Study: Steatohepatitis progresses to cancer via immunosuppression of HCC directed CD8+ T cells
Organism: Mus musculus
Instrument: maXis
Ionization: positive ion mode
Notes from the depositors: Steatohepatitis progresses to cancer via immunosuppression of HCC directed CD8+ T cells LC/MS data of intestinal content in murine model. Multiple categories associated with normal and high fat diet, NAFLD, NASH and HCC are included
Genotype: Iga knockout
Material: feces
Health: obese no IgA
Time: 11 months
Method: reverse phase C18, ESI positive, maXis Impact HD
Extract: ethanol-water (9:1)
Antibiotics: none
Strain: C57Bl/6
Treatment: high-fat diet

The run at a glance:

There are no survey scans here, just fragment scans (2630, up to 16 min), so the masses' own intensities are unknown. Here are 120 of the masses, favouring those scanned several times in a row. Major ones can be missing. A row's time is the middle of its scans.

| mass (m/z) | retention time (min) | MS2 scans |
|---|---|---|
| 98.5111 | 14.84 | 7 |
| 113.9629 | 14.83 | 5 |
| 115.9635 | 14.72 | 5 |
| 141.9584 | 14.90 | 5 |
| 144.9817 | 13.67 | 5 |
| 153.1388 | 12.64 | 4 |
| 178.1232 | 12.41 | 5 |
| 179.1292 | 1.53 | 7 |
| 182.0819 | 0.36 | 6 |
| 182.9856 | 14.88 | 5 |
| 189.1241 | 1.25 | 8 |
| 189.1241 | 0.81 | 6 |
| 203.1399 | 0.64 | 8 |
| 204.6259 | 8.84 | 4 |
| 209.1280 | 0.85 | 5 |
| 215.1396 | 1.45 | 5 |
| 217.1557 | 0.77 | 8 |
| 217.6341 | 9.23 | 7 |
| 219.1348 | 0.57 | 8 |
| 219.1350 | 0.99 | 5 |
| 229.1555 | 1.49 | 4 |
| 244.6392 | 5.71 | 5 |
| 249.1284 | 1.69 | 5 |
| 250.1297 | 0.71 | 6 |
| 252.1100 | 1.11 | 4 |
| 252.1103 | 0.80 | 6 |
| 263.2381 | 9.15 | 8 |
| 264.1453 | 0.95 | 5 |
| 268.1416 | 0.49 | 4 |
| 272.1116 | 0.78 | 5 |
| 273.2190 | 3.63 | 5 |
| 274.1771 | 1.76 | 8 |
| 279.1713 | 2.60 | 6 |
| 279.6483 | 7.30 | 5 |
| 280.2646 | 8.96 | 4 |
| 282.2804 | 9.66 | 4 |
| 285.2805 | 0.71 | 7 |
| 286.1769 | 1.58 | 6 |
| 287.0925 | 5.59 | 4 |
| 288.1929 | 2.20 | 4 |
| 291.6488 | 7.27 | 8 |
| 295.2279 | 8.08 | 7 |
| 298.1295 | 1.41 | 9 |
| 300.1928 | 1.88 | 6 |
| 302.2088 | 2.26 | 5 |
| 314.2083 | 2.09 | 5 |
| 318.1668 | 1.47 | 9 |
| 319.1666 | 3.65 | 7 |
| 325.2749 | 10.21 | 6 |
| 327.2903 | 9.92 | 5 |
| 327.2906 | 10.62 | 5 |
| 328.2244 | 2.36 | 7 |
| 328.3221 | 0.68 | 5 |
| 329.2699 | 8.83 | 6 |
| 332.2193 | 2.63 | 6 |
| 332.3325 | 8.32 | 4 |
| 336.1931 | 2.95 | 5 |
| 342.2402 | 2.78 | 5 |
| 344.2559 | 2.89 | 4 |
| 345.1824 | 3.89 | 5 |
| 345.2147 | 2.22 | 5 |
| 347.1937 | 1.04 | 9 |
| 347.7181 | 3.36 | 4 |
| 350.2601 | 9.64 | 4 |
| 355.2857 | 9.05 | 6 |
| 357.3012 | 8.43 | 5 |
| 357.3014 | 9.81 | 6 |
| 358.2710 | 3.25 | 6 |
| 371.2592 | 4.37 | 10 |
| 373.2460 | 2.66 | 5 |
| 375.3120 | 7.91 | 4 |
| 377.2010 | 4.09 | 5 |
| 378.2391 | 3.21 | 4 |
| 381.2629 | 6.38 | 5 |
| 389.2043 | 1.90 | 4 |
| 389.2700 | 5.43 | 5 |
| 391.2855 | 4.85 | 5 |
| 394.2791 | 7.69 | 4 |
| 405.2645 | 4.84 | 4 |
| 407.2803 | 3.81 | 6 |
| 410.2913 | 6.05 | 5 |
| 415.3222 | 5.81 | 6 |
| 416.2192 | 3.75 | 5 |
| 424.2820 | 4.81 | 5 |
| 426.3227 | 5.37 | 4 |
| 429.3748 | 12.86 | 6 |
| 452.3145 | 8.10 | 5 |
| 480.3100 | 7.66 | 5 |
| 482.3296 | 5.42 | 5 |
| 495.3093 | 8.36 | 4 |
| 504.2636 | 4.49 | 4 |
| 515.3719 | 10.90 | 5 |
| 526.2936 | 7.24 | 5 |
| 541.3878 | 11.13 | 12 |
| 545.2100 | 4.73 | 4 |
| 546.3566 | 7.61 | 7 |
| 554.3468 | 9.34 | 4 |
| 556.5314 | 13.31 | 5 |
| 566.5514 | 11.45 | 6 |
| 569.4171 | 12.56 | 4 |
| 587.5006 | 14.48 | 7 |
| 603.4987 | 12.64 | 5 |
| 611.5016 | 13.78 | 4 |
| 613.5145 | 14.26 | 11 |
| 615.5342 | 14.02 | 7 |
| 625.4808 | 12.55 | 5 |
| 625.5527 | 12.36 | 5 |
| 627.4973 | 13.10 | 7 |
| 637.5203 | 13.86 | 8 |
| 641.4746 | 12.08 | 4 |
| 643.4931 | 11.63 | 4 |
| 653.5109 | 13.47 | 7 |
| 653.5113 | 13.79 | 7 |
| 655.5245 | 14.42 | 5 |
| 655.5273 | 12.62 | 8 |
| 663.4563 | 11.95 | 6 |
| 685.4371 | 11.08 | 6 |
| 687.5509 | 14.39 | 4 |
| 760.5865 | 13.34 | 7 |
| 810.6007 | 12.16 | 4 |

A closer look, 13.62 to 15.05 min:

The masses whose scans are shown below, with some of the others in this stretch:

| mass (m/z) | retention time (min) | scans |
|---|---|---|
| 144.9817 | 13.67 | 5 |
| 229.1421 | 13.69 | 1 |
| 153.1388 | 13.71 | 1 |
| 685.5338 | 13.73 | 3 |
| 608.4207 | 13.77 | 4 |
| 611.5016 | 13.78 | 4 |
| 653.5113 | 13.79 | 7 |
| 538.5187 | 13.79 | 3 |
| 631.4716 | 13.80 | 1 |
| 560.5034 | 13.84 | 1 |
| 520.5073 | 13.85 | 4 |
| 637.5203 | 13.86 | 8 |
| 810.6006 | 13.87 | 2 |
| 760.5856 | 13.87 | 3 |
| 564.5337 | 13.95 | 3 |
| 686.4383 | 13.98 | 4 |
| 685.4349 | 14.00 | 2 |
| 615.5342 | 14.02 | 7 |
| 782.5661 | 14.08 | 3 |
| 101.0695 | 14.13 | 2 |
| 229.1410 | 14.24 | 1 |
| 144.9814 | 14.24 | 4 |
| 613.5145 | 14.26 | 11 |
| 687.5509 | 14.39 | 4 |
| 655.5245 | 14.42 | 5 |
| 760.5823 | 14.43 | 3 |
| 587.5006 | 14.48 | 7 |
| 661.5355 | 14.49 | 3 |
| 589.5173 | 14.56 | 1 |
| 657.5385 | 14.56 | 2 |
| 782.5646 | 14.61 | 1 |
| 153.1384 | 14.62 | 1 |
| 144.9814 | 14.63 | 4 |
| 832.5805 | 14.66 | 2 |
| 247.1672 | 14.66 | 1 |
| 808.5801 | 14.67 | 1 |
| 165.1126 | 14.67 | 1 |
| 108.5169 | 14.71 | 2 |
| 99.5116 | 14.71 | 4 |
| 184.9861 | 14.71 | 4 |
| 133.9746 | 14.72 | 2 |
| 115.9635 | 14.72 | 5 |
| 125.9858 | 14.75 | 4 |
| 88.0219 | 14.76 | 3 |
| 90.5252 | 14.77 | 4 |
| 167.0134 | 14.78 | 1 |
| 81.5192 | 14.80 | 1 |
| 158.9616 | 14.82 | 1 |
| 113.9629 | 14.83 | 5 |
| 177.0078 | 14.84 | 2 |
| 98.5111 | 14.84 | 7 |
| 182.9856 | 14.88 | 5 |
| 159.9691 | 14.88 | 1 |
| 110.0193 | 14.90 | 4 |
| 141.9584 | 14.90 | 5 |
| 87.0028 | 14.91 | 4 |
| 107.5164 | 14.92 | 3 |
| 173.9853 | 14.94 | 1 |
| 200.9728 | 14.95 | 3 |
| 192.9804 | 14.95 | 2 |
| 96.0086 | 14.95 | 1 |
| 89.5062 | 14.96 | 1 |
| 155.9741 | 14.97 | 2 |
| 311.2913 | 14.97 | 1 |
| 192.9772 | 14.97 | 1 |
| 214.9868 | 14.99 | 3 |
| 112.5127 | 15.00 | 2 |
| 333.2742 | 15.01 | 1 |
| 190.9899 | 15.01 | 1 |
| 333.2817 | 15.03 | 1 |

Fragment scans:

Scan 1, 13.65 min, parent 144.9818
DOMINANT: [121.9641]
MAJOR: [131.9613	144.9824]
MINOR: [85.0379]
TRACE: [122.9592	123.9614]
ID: Likely inorganic or metal-containing ion.

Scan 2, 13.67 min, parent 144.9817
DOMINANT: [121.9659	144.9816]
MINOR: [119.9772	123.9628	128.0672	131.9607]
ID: Best ion formula, uncertain: C2H7ClO3P+. Some main peaks are unassigned, so the spectrum may be mixed.

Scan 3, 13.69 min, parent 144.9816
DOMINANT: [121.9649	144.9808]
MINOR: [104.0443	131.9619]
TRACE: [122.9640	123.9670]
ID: Best ion formula, uncertain: C2H7ClO3P+. Some main peaks are unassigned, so the spectrum may be mixed.

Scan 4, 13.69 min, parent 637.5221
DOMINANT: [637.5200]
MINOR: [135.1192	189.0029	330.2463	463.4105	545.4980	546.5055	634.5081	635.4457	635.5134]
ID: Best ion formula, uncertain: C40H70NaO4+. This ion alone may not settle the call.

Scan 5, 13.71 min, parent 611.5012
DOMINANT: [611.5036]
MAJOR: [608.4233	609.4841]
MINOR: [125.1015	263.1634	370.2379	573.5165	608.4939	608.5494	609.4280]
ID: Best ion formula, uncertain: C40H67O4+. This scan alone may not settle the call.

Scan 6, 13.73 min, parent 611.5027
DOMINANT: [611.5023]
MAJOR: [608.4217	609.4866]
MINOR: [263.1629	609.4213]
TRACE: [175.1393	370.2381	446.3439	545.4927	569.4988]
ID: Best ion formula, uncertain: C40H67O4+. This scan alone may not settle the call.

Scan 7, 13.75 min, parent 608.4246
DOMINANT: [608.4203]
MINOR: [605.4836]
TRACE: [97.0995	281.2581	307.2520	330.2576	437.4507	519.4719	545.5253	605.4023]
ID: Formula: undetermined. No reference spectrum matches.

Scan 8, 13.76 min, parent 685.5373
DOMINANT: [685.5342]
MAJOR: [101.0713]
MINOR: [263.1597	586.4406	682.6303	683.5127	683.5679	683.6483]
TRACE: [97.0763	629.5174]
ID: Fragments with one fitting formula: 101.0713 C4H9N2O+, 97.0763 C5H9N2+. Formula: undetermined. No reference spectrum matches.

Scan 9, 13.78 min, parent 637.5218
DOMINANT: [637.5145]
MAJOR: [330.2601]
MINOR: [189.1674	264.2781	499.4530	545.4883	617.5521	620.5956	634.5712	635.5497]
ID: Best ion formula, uncertain: C40H70NaO4+. This ion alone may not settle the call.

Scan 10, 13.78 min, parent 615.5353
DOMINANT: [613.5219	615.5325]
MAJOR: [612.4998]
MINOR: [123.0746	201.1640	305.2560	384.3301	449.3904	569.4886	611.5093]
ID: Best ion formula, uncertain: C40H71O4+. This scan alone may not settle the call.

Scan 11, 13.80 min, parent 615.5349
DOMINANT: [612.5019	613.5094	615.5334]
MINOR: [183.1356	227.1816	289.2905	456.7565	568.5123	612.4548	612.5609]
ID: Best ion formula, uncertain: C40H71O4+. This scan alone may not settle the call. Some main peaks are unassigned, so the spectrum may be mixed.

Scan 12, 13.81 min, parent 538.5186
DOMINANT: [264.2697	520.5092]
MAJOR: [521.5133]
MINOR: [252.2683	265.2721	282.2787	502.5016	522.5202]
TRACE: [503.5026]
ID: ceramide; Cer 18:1;O2/16:0; C34H67NO3; [M+H]+.
Annotated peaks:
- 520.5092 = C34H66NO2+ (H2O lost)
- 282.2787 = C18H36NO+
- 264.2697 = C18H34N+
- 252.2683 = C17H34N+

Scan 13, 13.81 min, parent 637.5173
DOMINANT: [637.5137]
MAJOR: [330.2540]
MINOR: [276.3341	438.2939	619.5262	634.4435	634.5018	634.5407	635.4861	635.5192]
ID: Best ion formula, uncertain: C40H70NaO4+. This ion alone may not settle the call.

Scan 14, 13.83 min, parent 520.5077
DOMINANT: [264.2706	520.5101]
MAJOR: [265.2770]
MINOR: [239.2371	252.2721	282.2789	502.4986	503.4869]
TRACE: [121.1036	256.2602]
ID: Comes out with scan 12, and the two masses fit one molecule, C34H67NO3, as [M+H]+ there and [M+H-H2O]+ here. So this ion is probably C34H66NO2+.

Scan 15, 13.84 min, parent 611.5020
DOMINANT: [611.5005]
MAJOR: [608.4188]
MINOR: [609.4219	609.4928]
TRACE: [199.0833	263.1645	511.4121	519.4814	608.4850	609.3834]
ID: Best ion formula, uncertain: C40H67O4+. This scan alone may not settle the call.

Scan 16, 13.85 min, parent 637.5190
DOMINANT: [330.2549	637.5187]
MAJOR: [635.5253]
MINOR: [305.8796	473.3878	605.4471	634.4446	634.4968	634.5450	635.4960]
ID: Best ion formula, uncertain: C40H70NaO4+. This ion alone may not settle the call.

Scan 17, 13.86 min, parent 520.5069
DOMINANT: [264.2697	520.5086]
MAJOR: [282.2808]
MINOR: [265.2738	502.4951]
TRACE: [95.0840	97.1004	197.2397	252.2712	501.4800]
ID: Appears at about the same time as scan 12, and the two masses fit one molecule, C34H67NO3, as [M+H]+ there and [M+H-H2O]+ here. That would make the ion C34H66NO2+.
Annotated peaks:
- 520.5086 = C34H66NO2+ precursor
- 502.4951 = C34H64NO+ (H2O lost)
- 264.2697 = C18H34N+
- 97.1004 = C7H13+

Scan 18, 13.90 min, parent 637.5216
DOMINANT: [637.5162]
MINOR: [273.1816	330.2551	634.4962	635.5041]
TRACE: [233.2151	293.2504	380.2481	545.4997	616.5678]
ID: Formula: undetermined. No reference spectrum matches.

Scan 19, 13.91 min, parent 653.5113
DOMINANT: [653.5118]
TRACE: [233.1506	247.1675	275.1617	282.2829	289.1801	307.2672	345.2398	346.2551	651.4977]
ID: Best ion formula, uncertain: C40H70NaO5+. This ion alone may not settle the call.

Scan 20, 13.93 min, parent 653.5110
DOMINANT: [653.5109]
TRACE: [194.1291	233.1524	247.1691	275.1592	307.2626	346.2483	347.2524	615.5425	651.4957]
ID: Best ion formula, uncertain: C40H70NaO5+. This ion alone may not settle the call.
Annotated peaks:
- 653.5109 = C40H70NaO5+ precursor
- 307.2626 = C20H35O2+
- 247.1691 = C16H23O2+
- 233.1524 = C15H21O2+
- 194.1291 = C12H18O2+•

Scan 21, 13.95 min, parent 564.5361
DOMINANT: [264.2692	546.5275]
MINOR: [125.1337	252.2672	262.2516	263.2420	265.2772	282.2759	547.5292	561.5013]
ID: Likely formula C36H69NO3 ([M+H]+, ion C36H70NO3+). Class: Sphingolipids.
Annotated peaks:
- 264.2692 = C18H34N+
- 262.2516 = C18H32N+
- 252.2672 = C17H34N+

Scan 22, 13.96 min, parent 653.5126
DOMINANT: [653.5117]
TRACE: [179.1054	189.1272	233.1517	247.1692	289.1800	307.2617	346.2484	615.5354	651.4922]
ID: Best ion formula, uncertain: C40H70NaO5+. This ion alone may not settle the call.
Annotated peaks:
- 653.5117 = C40H70NaO5+ precursor
- 289.1800 = C18H25O3+
- 247.1692 = C16H23O2+
- 233.1517 = C13H22NaO2+
- 189.1272 = C13H17O+
- 179.1054 = C11H15O2+

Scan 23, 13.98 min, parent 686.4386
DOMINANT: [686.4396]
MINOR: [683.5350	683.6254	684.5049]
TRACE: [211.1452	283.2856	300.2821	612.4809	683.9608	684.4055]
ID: Formula: undetermined. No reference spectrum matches.

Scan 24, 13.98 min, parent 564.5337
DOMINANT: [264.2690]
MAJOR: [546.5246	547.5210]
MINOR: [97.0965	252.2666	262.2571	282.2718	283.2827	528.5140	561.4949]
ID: Likely formula C36H69NO3 ([M+H]+, ion C36H70NO3+). Class: Sphingolipids.
Annotated peaks:
- 546.5246 = C36H68NO2+ (H2O lost)
- 528.5140 = C36H66NO+ (2 H2O lost)
- 264.2690 = C18H34N+

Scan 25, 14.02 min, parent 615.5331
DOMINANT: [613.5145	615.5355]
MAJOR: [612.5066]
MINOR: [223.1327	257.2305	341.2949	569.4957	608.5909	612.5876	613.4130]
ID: Best ion formula, uncertain: C40H71O4+. This scan alone may not settle the call.

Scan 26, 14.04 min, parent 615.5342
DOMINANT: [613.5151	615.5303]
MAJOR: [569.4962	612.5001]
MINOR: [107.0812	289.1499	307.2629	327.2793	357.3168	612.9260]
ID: Best ion formula, uncertain: C40H71O4+. This scan alone may not settle the call.

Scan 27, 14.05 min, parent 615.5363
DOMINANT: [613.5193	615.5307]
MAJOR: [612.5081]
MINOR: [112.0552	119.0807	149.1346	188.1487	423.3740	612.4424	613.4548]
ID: Best ion formula, uncertain: C40H71O4+.

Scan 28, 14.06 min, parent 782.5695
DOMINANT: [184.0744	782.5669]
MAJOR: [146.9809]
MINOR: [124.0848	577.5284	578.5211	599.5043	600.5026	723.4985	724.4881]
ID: Best ion formula, uncertain: C42H82NNaO8P+. Class: Glycerophospholipids.
Annotated peaks:
- 782.5669 = C42H82NNaO8P+ precursor
- 724.4881 = C38H72NNaO8P+ (C4H10 lost)
- 599.5043 = C39H67O4+
- 146.9809 = C2H5NaO4P+

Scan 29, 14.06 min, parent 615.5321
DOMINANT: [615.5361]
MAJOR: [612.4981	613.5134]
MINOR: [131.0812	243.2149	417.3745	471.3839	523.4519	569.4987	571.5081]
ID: Best ion formula, uncertain: C40H71O4+. This scan alone may not settle the call.

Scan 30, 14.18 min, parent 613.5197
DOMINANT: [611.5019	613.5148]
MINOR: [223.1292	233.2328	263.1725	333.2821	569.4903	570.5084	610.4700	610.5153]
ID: Best ion formula, uncertain: C40H69O4+.

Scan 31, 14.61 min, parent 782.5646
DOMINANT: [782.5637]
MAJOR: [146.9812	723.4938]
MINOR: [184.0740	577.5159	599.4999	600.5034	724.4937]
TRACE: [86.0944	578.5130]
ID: Lipid PC 34:1 (C42H82NO8P, [M+Na]+); chains and positions are not fixed.
Annotated peaks:
- 782.5637 = C42H82NNaO8P+ precursor
- 723.4938 = C39H73NaO8P+ (C3H9N lost)
- 146.9812 = C2H5NaO4P+

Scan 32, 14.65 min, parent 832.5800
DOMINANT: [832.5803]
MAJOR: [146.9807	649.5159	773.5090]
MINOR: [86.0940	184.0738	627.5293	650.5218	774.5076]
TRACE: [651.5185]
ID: Best ion formula, uncertain: C46H84NNaO8P+. Class: Glycerophospholipids.
Annotated peaks:
- 832.5803 = C46H84NNaO8P+ precursor
- 774.5076 = C42H74NNaO8P+ (C4H10 lost)
- 773.5090 = C43H75NaO8P+ (C3H9N lost)
- 146.9807 = C2H5NaO4P+

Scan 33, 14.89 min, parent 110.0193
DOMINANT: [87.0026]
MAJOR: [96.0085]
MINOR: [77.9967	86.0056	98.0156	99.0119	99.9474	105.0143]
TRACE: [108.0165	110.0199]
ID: Likely inorganic or metal-containing ion.

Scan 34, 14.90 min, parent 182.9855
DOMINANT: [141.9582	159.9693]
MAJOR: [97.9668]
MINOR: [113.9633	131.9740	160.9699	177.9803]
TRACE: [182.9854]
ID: Likely inorganic or metal-containing ion.

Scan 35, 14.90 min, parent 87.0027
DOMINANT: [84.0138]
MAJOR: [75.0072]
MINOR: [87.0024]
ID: Likely inorganic or metal-containing ion. This scan alone may not settle the call.

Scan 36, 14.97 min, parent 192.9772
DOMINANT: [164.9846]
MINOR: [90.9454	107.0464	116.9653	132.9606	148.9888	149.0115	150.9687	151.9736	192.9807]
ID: Likely inorganic or metal-containing ion.

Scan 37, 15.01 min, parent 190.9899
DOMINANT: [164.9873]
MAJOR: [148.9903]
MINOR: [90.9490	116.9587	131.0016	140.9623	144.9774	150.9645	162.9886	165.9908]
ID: Likely inorganic or metal-containing ion.

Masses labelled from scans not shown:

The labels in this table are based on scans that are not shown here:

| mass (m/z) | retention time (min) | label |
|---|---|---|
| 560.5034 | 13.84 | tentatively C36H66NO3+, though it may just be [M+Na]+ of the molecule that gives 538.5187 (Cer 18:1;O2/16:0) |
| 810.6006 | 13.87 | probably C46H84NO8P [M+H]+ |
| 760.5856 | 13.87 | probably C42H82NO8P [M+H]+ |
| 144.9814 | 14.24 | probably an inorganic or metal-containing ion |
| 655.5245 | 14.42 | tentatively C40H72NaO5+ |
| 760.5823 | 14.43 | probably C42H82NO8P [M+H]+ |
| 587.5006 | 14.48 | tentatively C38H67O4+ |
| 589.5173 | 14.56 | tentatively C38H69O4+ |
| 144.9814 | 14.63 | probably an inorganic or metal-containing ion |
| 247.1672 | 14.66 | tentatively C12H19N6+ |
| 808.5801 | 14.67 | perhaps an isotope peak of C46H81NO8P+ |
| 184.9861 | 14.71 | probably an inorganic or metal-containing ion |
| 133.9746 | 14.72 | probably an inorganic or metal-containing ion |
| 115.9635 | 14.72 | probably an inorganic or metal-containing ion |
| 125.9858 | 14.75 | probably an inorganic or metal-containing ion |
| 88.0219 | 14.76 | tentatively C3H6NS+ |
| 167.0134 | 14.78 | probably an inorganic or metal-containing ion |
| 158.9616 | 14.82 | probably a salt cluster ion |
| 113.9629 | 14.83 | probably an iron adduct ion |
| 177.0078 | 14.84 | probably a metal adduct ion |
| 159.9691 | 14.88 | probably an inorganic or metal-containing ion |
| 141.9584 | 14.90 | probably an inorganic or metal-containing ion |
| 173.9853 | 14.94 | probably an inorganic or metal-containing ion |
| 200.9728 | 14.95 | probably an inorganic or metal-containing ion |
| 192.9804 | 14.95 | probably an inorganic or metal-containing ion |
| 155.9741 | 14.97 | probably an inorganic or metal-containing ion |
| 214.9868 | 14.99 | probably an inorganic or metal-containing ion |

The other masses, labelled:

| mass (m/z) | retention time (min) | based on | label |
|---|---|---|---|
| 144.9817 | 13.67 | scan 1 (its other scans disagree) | probably an inorganic or metal-containing ion |
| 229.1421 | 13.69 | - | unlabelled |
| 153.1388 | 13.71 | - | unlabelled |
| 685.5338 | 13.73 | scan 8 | unlabelled |
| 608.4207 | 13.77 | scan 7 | unlabelled |
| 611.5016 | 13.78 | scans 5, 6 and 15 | tentatively C40H67O4+ |
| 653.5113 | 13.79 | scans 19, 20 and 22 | tentatively C40H70NaO5+ |
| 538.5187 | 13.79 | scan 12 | Cer 18:1;O2/16:0, C34H67NO3 [M+H]+ |
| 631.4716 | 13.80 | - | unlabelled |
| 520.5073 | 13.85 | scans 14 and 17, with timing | probably [M+H-H2O]+ of the molecule that gives 538.5187 (Cer 18:1;O2/16:0) |
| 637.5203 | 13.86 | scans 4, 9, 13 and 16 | tentatively C40H70NaO4+ |
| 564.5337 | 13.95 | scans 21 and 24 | probably C36H69NO3 [M+H]+ |
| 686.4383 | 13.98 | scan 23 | unlabelled |
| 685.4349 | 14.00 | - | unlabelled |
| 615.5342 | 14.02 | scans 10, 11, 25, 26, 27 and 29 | tentatively C40H71O4+ |
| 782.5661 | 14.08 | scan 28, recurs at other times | tentatively C42H82NNaO8P+ (perhaps background, or a peak's tail) |
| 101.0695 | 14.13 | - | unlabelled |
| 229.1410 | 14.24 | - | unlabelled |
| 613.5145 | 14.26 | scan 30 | tentatively C40H69O4+ |
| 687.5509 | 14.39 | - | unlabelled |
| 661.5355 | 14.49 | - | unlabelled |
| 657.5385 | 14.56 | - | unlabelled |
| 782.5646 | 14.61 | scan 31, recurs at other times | PC 34:1, C42H82NO8P [M+Na]+ (perhaps background, or a peak's tail) |
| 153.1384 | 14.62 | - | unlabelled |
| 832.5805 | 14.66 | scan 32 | tentatively C46H84NNaO8P+ |
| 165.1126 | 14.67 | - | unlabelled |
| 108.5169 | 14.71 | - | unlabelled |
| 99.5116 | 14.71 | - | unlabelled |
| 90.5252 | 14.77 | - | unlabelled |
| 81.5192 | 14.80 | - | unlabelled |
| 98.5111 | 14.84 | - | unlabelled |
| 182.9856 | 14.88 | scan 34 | probably an inorganic or metal-containing ion |
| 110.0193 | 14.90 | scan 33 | probably an inorganic or metal-containing ion |
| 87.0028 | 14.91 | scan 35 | probably an inorganic or metal-containing ion |
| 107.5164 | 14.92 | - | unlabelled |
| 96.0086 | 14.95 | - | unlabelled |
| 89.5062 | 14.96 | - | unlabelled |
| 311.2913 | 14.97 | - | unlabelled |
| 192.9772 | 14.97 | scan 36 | probably an inorganic or metal-containing ion |
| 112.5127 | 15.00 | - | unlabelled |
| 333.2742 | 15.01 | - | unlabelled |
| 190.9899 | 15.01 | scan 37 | probably an inorganic or metal-containing ion |
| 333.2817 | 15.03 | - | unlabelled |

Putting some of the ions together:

- At 13.79 min, 2 masses probably come from one molecule, Cer 18:1;O2/16:0 (C34H67NO3): 538.5187 [M+H]+ and 520.5073 [M+H-H2O]+.